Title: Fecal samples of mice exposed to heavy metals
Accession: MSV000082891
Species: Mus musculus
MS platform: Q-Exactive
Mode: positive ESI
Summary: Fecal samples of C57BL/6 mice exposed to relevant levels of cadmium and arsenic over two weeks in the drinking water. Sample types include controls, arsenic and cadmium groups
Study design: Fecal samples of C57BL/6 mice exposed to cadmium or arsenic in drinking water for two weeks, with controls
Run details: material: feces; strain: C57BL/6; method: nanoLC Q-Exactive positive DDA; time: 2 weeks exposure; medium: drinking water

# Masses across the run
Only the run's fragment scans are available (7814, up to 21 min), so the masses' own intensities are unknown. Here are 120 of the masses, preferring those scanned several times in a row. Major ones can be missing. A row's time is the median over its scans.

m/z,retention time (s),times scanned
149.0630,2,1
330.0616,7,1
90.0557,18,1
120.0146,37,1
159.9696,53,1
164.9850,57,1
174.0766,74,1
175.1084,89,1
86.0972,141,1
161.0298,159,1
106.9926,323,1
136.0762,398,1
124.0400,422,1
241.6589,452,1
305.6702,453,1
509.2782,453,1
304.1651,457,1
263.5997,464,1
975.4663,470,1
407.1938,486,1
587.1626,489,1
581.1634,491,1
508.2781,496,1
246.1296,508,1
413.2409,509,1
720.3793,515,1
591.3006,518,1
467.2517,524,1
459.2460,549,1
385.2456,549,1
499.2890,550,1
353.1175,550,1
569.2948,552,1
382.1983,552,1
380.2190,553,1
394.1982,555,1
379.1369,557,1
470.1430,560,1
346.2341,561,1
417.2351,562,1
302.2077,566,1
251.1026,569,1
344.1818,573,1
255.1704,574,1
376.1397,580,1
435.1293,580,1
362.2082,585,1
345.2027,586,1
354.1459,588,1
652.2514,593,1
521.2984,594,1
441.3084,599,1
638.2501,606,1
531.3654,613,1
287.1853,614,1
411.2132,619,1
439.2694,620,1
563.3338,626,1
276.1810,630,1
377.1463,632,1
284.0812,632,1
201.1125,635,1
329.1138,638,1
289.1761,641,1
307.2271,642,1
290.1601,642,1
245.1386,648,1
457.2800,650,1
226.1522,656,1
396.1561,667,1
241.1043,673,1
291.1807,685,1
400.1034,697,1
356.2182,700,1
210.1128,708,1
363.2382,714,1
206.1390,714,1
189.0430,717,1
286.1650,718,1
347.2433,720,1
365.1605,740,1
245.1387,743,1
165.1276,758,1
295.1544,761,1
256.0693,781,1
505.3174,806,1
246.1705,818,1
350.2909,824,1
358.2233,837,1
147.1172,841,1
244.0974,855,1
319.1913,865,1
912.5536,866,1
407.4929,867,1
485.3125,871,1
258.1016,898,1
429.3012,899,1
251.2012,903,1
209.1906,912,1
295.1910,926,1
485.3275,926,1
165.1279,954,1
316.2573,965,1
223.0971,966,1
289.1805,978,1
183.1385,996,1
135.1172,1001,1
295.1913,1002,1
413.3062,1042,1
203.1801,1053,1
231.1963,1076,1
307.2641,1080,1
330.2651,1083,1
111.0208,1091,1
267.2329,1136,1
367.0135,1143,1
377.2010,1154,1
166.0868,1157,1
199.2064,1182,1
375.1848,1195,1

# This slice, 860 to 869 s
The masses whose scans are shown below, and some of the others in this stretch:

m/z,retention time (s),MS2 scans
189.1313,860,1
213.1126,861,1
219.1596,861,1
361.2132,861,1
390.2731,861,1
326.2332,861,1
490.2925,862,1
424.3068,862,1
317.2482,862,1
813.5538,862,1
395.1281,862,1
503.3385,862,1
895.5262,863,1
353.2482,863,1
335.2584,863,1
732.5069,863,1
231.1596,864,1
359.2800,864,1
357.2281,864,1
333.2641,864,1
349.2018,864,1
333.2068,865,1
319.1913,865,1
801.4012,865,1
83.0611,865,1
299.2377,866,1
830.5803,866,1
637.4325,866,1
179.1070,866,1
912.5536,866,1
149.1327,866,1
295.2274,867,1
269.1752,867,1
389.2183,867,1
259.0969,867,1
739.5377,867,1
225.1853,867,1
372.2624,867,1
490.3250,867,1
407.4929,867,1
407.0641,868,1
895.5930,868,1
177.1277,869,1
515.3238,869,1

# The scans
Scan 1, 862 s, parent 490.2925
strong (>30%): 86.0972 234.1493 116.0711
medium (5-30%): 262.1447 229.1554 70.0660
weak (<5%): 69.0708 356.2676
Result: Ion formula probably C26H40N3O6+. Estimated probability 0.86.
Assigned peaks: 70.0660: C4H8N+; 86.0972: C5H12N+; 116.0711: C5H10NO2+; 229.1554: C11H21N2O3+; 234.1493: C14H20NO2+; 262.1447: C15H20NO3+

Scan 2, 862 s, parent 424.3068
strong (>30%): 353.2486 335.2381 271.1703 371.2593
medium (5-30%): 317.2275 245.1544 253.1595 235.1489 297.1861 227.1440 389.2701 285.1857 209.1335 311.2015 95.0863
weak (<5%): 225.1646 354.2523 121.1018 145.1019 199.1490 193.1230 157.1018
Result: [M+NH4]+ of C24H38O5; best candidate, uncertain: 7-Ketodeoxycholic acid, CC(CCC(=O)O)C1CCC2C3C(=O)CC4CC(O)CCC4(C)C3CC(O)C12C. Estimated probability 0.66. Likely class: Steroids and steroid derivatives.
Assigned peaks: 95.0863: C7H11+; 209.1335: C16H17+; 225.1646: C17H21+; 227.1440: C16H19O+; 311.2015: C21H27O2+; 335.2381: C24H31O+; 353.2486: C24H33O2+; 371.2593: C24H35O3+; 389.2701: C24H37O4+
Candidates for C24H38O5 [M+NH4]+, with the chance of each: 7-Ketodeoxycholic acid, CC(CCC(=O)O)C1CCC2C3C(=O)CC4CC(O)CCC4(C)C3CC(O)C12C, p=66%; not listed, p=34%

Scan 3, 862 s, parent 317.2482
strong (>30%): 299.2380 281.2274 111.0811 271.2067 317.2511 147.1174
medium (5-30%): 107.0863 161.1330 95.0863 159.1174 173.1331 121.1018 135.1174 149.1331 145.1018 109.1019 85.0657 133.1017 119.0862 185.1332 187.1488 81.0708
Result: Formula C21H32O2, ion [M+H]+. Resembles pregnenolone (CC(=O)C1CCC2C3CC=C4CC(O)CCC4(C)C3CCC12C) but not peak for peak; possibly an isomer.
Assigned peaks: 81.0708: C6H9+; 85.0657: C5H9O+; 95.0863: C7H11+; 107.0863: C8H11+; 109.1019: C8H13+; 119.0862: C9H11+; 121.1018: C9H13+; 133.1017: C10H13+; 135.1174: C10H15+; 145.1018: C11H13+; 147.1174: C11H15+; 149.1331: C11H17+; 159.1174: C12H15+; 161.1330: C12H17+; 173.1331: C13H17+; 185.1332: C14H17+; 187.1488: C14H19+; 281.2274: C21H29+; 299.2380: C21H31O+; 317.2511: C21H33O2+ precursor

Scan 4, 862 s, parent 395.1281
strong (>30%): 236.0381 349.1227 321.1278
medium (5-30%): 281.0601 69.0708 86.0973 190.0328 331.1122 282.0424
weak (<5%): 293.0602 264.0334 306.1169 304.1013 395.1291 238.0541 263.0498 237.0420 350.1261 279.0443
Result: Ion formula probably C18H23N2O6S+. Estimated probability 0.81.
Assigned peaks: 69.0708: C5H9+; 86.0973: C5H12N+; 190.0328: C10H8NOS+; 236.0381: C11H10NO3S+; 264.0334: C12H10NO4S+; 281.0601: C12H13N2O4S+; 293.0602: C13H13N2O4S+; 321.1278: C16H21N2O3S+; 331.1122: C17H19N2O3S+; 349.1227: C17H21N2O4S+; 395.1291: C18H23N2O6S+ precursor

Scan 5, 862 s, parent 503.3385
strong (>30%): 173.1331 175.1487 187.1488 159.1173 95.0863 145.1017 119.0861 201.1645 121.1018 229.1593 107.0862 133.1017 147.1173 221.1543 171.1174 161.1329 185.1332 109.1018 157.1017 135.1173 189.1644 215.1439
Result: C30H46O6, [M+H]+: ilexgeninA or an isomer (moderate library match). OC(=O)C1(C)C(O)CCC2(C)C1CCC1(C)C2CC=C2C3C(C(=O)O)(CCC(C)C3(C)O)CCC21C.
Assigned peaks: 95.0863: C7H11+; 107.0862: C8H11+; 109.1018: C8H13+; 119.0861: C9H11+; 121.1018: C9H13+; 133.1017: C10H13+; 135.1173: C10H15+; 145.1017: C11H13+; 147.1173: C11H15+; 157.1017: C12H13+; 159.1173: C12H15+; 161.1329: C12H17+; 171.1174: C13H15+; 173.1331: C13H17+; 175.1487: C13H19+; 185.1332: C14H17+; 187.1488: C14H19+; 189.1644: C14H21+; 201.1645: C15H21+; 221.1543: C14H21O2+

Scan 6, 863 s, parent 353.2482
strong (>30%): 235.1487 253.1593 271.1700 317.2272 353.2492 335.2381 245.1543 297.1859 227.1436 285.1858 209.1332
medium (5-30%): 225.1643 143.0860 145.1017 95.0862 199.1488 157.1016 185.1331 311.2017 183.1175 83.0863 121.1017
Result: Composition C24H33O2+; not identified further. Estimated probability 0.99. Likely class: Steroids and steroid derivatives.
Assigned peaks: 83.0863: C6H11+; 95.0862: C7H11+; 121.1017: C9H13+; 143.0860: C11H11+; 145.1017: C11H13+; 157.1016: C12H13+; 183.1175: C14H15+; 185.1331: C14H17+; 199.1488: C15H19+; 209.1332: C16H17+; 225.1643: C17H21+; 227.1436: C16H19O+; 235.1487: C18H19+; 245.1543: C16H21O2+; 253.1593: C18H21O+; 271.1700: C18H23O2+; 285.1858: C19H25O2+; 297.1859: C20H25O2+; 311.2017: C21H27O2+; 317.2272: C24H29+; 335.2381: C24H31O+; 353.2492: C24H33O2+ precursor

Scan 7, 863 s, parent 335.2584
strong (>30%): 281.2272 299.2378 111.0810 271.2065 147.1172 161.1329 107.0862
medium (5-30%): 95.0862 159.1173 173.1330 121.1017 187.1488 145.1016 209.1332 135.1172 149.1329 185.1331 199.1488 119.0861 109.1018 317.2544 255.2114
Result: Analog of pregnenolone (CC(=O)C1CCC2C3CC=C4CC(O)CCC4(C)C3CCC12C); mass difference +18.0106, +H2O. That gives C21H35O3+. The scaffold is a hypothesis.
Assigned peaks: 95.0862: C7H11+; 107.0862: C8H11+; 109.1018: C8H13+; 111.0810: C7H11O+; 119.0861: C9H11+; 121.1017: C9H13+; 135.1172: C10H15+; 145.1016: C11H13+; 147.1172: C11H15+; 149.1329: C11H17+; 159.1173: C12H15+; 161.1329: C12H17+; 173.1330: C13H17+; 187.1488: C14H19+; 255.2114: C19H27+; 281.2272: C21H29+; 299.2378: C21H31O+

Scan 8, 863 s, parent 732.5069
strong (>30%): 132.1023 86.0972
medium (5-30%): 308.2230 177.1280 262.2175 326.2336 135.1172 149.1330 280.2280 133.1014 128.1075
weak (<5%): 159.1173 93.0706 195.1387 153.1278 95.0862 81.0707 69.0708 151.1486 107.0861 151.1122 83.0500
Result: Candidate ion formulas, none certain: C42H70NO9+ 0.73. Top candidate: [M+H]+ of C42H69NO9. If C42H70NO9+: assigned ions: 326.2336 C18H32NO4+, 308.2230 C18H30NO3+, 280.2280 C17H30NO2+, 262.2175 C17H28NO+, 177.1280 C12H17O+, 159.1173 C12H15+, 149.1330 C11H17+, 135.1172 C10H15+, 133.1014 C10H13+, 132.1023 C6H14NO2+, 128.1075 C7H14NO+, 93.0706 C7H9+, 86.0972 C5H12N+.

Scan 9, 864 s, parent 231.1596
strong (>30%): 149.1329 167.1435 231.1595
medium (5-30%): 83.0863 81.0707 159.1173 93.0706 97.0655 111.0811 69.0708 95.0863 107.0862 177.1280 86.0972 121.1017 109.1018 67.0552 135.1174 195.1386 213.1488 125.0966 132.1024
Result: C12H22O4, seen as [M+H]+. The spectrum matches Dodecanedioic acid, C(CCCCCCC(=O)O)CCCC(=O)O (MSI level 2). Chain, branch and double-bond positions are not determined.
Assigned peaks: 67.0552: C5H7+; 69.0708: C5H9+; 81.0707: C6H9+; 83.0863: C6H11+; 93.0706: C7H9+; 95.0863: C7H11+; 97.0655: C6H9O+; 107.0862: C8H11+; 109.1018: C8H13+; 111.0811: C7H11O+; 121.1017: C9H13+; 125.0966: C8H13O+; 135.1174: C10H15+; 149.1329: C11H17+; 159.1173: C12H15+; 167.1435: C11H19O+; 177.1280: C12H17O+; 195.1386: C12H19O2+; 213.1488: C12H21O3+; 231.1595: C12H23O4+ precursor

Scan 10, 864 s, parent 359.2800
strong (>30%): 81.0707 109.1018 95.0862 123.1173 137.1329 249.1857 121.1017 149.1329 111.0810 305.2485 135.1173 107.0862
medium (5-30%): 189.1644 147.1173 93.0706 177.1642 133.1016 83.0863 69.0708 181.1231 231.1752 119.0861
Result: C20H39O5+; most likely C20H38O5 as [M+H]+. No structure assigned. Estimated probability 0.94.
Assigned peaks: 69.0708: C5H9+; 81.0707: C6H9+; 83.0863: C6H11+; 93.0706: C7H9+; 95.0862: C7H11+; 107.0862: C8H11+; 109.1018: C8H13+; 111.0810: C7H11O+; 119.0861: C9H11+; 121.1017: C9H13+; 123.1173: C9H15+; 133.1016: C10H13+; 135.1173: C10H15+; 137.1329: C10H17+; 147.1173: C11H15+; 149.1329: C11H17+; 177.1642: C13H21+; 181.1231: C11H17O2+; 189.1644: C14H21+; 305.2485: C20H33O2+

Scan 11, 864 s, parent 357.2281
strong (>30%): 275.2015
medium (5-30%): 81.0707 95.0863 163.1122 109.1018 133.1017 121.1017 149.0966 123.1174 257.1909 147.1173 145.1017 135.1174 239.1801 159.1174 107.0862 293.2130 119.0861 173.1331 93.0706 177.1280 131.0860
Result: C19H33O6+; most likely C19H32O6 as [M+H]+. No structure assigned. Estimated probability 0.89.
Assigned peaks: 81.0707: C6H9+; 93.0706: C7H9+; 95.0863: C7H11+; 107.0862: C8H11+; 109.1018: C8H13+; 119.0861: C9H11+; 121.1017: C9H13+; 123.1174: C9H15+; 131.0860: C10H11+; 133.1017: C10H13+; 135.1174: C10H15+; 145.1017: C11H13+; 147.1173: C11H15+; 149.0966: C10H13O+; 159.1174: C12H15+; 163.1122: C11H15O+; 173.1331: C13H17+; 177.1280: C12H17O+; 239.1801: C18H23+; 257.1909: C18H25O+; 275.2015: C18H27O2+; 293.2130: C18H29O3+

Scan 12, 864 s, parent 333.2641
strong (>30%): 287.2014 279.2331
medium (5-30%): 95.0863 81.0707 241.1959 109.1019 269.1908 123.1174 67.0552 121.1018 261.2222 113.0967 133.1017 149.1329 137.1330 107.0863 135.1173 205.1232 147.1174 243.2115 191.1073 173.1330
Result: C18H37O5+; most likely C18H36O5 as [M+H]+. No structure assigned. Some main peaks are unassigned, so the spectrum may be mixed.

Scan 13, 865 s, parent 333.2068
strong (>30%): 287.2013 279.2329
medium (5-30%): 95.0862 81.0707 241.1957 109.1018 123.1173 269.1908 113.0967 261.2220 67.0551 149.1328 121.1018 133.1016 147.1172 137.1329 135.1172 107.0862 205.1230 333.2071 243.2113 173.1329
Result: C20H29O4+; most likely C20H28O4 as [M+H]+. No structure assigned. Estimated probability 0.80.
Assigned peaks: 67.0551: C5H7+; 81.0707: C6H9+; 95.0862: C7H11+; 107.0862: C8H11+; 109.1018: C8H13+; 113.0967: C7H13O+; 121.1018: C9H13+; 123.1173: C9H15+; 133.1016: C10H13+; 135.1172: C10H15+; 137.1329: C10H17+; 147.1172: C11H15+; 149.1328: C11H17+; 173.1329: C13H17+; 205.1230: C13H17O2+; 241.1957: C18H25+; 243.2113: C18H27+; 261.2220: C18H29O+; 269.1908: C19H25O+; 287.2013: C19H27O2+; 333.2071: C20H29O4+ precursor
Candidates for C20H28O4 [M+H]+, with the chance of each: Gibberellin A12, C=C1CC23CC1CCC2C1(C)CCCC(C)(C(=O)O)C1C3C(=O)O, p=9%; pinusolidic acid, C=C1CCC2C(C)(C(=O)O)CCCC2(C)C1CCC1=CCOC1=O, p=3%; not listed, p=88%

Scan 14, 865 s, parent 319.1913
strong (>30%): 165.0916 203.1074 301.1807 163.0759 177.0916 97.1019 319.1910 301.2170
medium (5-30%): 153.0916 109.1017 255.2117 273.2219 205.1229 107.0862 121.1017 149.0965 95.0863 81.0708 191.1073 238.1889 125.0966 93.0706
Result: Composition C19H27O4+; not identified further. Estimated probability 1.00.
Assigned peaks: 81.0708: C6H9+; 93.0706: C7H9+; 95.0863: C7H11+; 97.1019: C7H13+; 107.0862: C8H11+; 109.1017: C8H13+; 121.1017: C9H13+; 125.0966: C8H13O+; 149.0965: C10H13O+; 153.0916: C9H13O2+; 163.0759: C10H11O2+; 165.0916: C10H13O2+; 177.0916: C11H13O2+; 191.1073: C12H15O2+; 203.1074: C13H15O2+; 205.1229: C13H17O2+; 301.1807: C19H25O3+; 319.1910: C19H27O4+ precursor

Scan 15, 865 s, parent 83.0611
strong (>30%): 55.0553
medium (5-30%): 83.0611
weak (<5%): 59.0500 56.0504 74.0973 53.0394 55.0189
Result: C4H7N2+; most likely C4H6N2 as [M+H]+. No structure assigned.

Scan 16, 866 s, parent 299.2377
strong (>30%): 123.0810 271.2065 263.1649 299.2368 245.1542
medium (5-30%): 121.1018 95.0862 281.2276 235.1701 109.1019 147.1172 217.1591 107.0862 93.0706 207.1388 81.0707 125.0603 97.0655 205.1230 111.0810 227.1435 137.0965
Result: Appears at about the same time as scan 3, and together they fit one molecule, C21H32O2, as [M+H]+ there and [M+H-H2O]+ here. Without that clue: [M+H-H2O]+ of C21H32O2; best candidate, uncertain: 5beta-pregnan-3,20-dione, CC(=O)C1CCC2C3CCC4CC(=O)CCC4(C)C3CCC12C. Estimated probability 0.67.
Assigned peaks: 81.0707: C6H9+; 93.0706: C7H9+; 95.0862: C7H11+; 97.0655: C6H9O+; 107.0862: C8H11+; 109.1019: C8H13+; 111.0810: C7H11O+; 121.1018: C9H13+; 123.0810: C8H11O+; 137.0965: C9H13O+; 147.1172: C11H15+; 217.1591: C15H21O+; 227.1435: C16H19O+; 271.2065: C19H27O+; 281.2276: C21H29+; 299.2368: C21H31O+ precursor
Candidates, with the chance of each: 5beta-pregnan-3,20-dione, CC(=O)C1CCC2C3CCC4CC(=O)CCC4(C)C3CCC12C as [M+H-H2O]+, p=67%; C=CC1CCC2C3CCC4=C(CC=C(OC)C4)C3CCC12C as [M+H]+, p=3%; not listed, p=30%

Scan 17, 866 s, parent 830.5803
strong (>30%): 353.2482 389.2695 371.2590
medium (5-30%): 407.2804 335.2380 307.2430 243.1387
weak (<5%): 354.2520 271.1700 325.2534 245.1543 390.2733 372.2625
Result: Comes out with scan 2, and the two masses fit one molecule, C24H38O5, as [M+NH4]+ there and [2M+NH4]+ here. Going by this scan only: Tentatively CC(CCC(=O)O)C1CCC2C3C(=O)C(O)C4CC(O)CCC4(C)C3CCC12C or a related isomer (C24H38O5, [2M+NH4]+). Estimated probability 0.68. Likely class: Steroids and steroid derivatives. This ion alone may not settle the call.
Assigned peaks: 243.1387: C16H19O2+; 271.1700: C18H23O2+; 307.2430: C23H31+; 335.2380: C24H31O+; 353.2482: C24H33O2+; 371.2590: C24H35O3+; 389.2695: C24H37O4+; 407.2804: C24H39O5+

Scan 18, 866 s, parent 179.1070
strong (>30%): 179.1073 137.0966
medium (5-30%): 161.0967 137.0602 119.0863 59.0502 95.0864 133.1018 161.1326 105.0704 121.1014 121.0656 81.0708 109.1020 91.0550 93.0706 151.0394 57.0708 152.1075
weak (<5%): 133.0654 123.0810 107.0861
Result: Composition C11H15O2+; not identified further. Estimated probability 1.00.
Assigned peaks: 57.0708: C4H9+; 59.0502: C3H7O+; 81.0708: C6H9+; 91.0550: C7H7+; 93.0706: C7H9+; 95.0864: C7H11+; 105.0704: C8H9+; 107.0861: C8H11+; 109.1020: C8H13+; 119.0863: C9H11+; 121.0656: C8H9O+; 121.1014: C9H13+; 123.0810: C8H11O+; 133.0654: C9H9O+; 133.1018: C10H13+; 137.0602: C8H9O2+; 137.0966: C9H13O+; 161.0967: C11H13O+; 179.1073: C11H15O2+ precursor

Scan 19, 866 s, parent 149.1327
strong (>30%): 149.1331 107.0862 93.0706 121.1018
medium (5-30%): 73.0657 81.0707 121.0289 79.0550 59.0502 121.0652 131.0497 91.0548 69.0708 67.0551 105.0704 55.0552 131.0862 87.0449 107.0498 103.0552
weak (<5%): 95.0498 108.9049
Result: Composition C11H17+; not identified further. Estimated probability 1.00.
Assigned peaks: 55.0552: C4H7+; 67.0551: C5H7+; 69.0708: C5H9+; 79.0550: C6H7+; 81.0707: C6H9+; 91.0548: C7H7+; 93.0706: C7H9+; 105.0704: C8H9+; 107.0862: C8H11+; 121.1018: C9H13+; 149.1331: C11H17+ precursor

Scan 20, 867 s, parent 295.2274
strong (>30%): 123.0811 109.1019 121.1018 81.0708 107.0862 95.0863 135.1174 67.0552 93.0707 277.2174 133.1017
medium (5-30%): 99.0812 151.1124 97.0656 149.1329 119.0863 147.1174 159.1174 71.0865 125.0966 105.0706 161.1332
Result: Composition C18H31O3+; not identified further. Estimated probability 1.00.
Assigned peaks: 67.0552: C5H7+; 71.0865: C5H11+; 81.0708: C6H9+; 93.0707: C7H9+; 95.0863: C7H11+; 97.0656: C6H9O+; 99.0812: C6H11O+; 105.0706: C8H9+; 107.0862: C8H11+; 109.1019: C8H13+; 119.0863: C9H11+; 121.1018: C9H13+; 123.0811: C8H11O+; 125.0966: C8H13O+; 133.1017: C10H13+; 135.1174: C10H15+; 147.1174: C11H15+; 149.1329: C11H17+; 151.1124: C10H15O+; 159.1174: C12H15+; 161.1332: C12H17+; 277.2174: C18H29O2+

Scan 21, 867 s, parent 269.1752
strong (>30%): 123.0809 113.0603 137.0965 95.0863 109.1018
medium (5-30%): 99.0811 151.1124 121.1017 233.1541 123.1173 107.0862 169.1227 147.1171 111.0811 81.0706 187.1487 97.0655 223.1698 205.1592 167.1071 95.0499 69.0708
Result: Composition C15H25O4+; not identified further. Estimated probability 1.00.
Assigned peaks: 69.0708: C5H9+; 81.0706: C6H9+; 95.0499: C6H7O+; 95.0863: C7H11+; 97.0655: C6H9O+; 99.0811: C6H11O+; 107.0862: C8H11+; 109.1018: C8H13+; 111.0811: C7H11O+; 113.0603: C6H9O2+; 121.1017: C9H13+; 123.0809: C8H11O+; 123.1173: C9H15+; 137.0965: C9H13O+; 147.1171: C11H15+; 151.1124: C10H15O+; 167.1071: C10H15O2+; 169.1227: C10H17O2+; 187.1487: C14H19+; 205.1592: C14H21O+; 223.1698: C14H23O2+; 233.1541: C15H21O2+

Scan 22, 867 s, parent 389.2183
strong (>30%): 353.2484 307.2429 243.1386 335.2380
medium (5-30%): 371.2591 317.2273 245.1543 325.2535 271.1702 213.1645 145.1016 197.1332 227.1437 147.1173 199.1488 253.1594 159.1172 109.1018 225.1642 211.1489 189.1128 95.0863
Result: By mass alone: 159.1172 C12H15+, 147.1173 C11H15+, 145.1016 C11H13+, 109.1018 C8H13+, 95.0863 C7H11+.

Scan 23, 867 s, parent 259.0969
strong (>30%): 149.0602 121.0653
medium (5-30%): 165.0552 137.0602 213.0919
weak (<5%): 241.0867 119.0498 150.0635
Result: Composition C15H15O4+; not identified further. Estimated probability 1.00.
Assigned peaks: 121.0653: C8H9O+; 137.0602: C8H9O2+; 149.0602: C9H9O2+; 165.0552: C9H9O3+; 213.0919: C14H13O2+

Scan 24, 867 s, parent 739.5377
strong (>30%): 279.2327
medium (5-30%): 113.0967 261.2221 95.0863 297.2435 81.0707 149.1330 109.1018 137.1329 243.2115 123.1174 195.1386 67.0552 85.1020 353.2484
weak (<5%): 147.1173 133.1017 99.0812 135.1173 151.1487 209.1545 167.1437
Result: Candidate ion formulas, none certain: C42H75O10+ 0.64. Top candidate: [M+H]+ of C42H74O10. If C42H75O10+: fragment formulas: 353.2484 C24H33O2+, 297.2435 C18H33O3+, 279.2327 C18H31O2+, 261.2221 C18H29O+, 243.2115 C18H27+, 195.1386 C12H19O2+, 149.1330 C11H17+, 147.1173 C11H15+, 137.1329 C10H17+, 133.1017 C10H13+, 123.1174 C9H15+, 113.0967 C7H13O+, 109.1018 C8H13+, 95.0863 C7H11+, 85.1020 C6H13+, 81.0707 C6H9+, 67.0552 C5H7+.

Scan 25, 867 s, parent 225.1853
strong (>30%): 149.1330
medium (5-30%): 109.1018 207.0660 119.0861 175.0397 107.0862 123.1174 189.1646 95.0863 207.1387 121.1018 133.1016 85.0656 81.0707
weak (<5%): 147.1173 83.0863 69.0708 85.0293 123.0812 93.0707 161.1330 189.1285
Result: Composition C14H25O2+; not identified further. Estimated probability 0.99.
Assigned peaks: 69.0708: C5H9+; 81.0707: C6H9+; 83.0863: C6H11+; 85.0293: C4H5O2+; 85.0656: C5H9O+; 93.0707: C7H9+; 95.0863: C7H11+; 107.0862: C8H11+; 109.1018: C8H13+; 119.0861: C9H11+; 121.1018: C9H13+; 123.0812: C8H11O+; 123.1174: C9H15+; 147.1173: C11H15+; 149.1330: C11H17+; 189.1646: C14H21+

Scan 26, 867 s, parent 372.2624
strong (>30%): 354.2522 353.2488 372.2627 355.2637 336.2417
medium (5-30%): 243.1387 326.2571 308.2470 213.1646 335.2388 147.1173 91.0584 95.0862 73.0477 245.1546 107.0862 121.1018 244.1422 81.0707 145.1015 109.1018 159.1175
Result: Composition C24H35O3+; not identified further. What was isolated is the M+1 isotope of that ion. Estimated probability 0.98.

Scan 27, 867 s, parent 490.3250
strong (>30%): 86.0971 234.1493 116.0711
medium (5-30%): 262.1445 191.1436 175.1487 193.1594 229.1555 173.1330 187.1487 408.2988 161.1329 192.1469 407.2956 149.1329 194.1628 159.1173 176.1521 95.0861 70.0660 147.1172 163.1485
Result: By mass alone: 173.1330 C13H17+, 163.1485 C12H19+, 161.1329 C12H17+, 159.1173 C12H15+, 149.1329 C11H17+, 147.1172 C11H15+, 116.0711 C5H10NO2+, 95.0861 C7H11+, 86.0971 C5H12N+, 70.0660 C4H8N+.

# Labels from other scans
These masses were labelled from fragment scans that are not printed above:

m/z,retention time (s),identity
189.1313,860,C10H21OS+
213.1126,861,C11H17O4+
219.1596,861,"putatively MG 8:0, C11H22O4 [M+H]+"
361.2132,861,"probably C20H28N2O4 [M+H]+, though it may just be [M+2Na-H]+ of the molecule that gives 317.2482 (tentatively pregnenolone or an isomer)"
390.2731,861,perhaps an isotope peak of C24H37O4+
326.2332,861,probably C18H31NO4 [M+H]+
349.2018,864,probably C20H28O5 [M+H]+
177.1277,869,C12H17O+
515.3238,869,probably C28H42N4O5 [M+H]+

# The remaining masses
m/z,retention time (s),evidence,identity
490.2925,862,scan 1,tentatively C26H40N3O6+
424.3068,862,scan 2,"tentatively 7-Ketodeoxycholic acid, C24H38O5 [M+NH4]+"
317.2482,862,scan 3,"tentatively pregnenolone or an isomer, C21H32O2 [M+H]+"
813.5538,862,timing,probably [2M+H]+ of the molecule that gives 424.3068 (tentatively 7-Ketodeoxycholic acid)
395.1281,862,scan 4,tentatively C18H23N2O6S+
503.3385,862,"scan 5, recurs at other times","tentatively ilexgeninA or an isomer, C30H46O6 [M+H]+ (perhaps background, or a peak's tail)"
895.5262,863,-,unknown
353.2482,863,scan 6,C24H33O2+
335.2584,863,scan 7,C21H35O3+
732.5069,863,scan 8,unknown
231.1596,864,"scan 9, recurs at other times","putatively Dodecanedioic acid or an isomer, C12H22O4 [M+H]+ (perhaps background, or a peak's tail)"
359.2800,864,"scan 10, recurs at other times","probably C20H38O5 [M+H]+ (perhaps background, or a peak's tail)"
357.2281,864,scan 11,probably C19H32O6 [M+H]+
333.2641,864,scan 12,probably C18H36O5 [M+H]+ (the spectrum may be mixed)
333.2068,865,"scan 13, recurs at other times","probably C20H28O4 [M+H]+ (perhaps background, or a peak's tail)"
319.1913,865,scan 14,C19H27O4+
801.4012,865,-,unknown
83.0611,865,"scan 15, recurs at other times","probably C4H6N2 [M+H]+ (perhaps background, or a peak's tail)"
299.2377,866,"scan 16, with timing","tentatively 5beta-pregnan-3,20-dione, C21H32O2 [M+H-H2O]+, though it may just be [M+H-H2O]+ of the molecule that gives 317.2482 (tentatively pregnenolone or an isomer)"
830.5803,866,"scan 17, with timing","tentatively CC(CCC(=O)O)C1CCC2C3C(=O)C(O)C4CC(O)CCC4(C)C3CCC12C or an isomer, C24H38O5 [2M+NH4]+, though it may just be [2M+NH4]+ of the molecule that gives 424.3068 (tentatively 7-Ketodeoxycholic acid)"
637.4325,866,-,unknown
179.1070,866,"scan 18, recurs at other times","C11H15O2+ (perhaps background, or a peak's tail)"
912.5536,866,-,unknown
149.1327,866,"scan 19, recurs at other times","C11H17+ (perhaps background, or a peak's tail)"
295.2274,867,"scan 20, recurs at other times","C18H31O3+ (perhaps background, or a peak's tail)"
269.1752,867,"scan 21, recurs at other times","C15H25O4+ (perhaps background, or a peak's tail)"
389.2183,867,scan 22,unknown
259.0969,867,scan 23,C15H15O4+
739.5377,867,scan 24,unknown
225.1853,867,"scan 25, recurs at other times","C14H25O2+ (perhaps background, or a peak's tail)"
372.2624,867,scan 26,perhaps an isotope peak of C24H35O3+
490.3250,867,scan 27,unknown
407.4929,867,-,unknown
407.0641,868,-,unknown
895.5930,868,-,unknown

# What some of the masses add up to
- At 862 s, 2 masses probably come from one molecule, tentatively 7-Ketodeoxycholic acid (C24H38O5): 424.3068 [M+NH4]+ and 813.5538 [2M+H]+.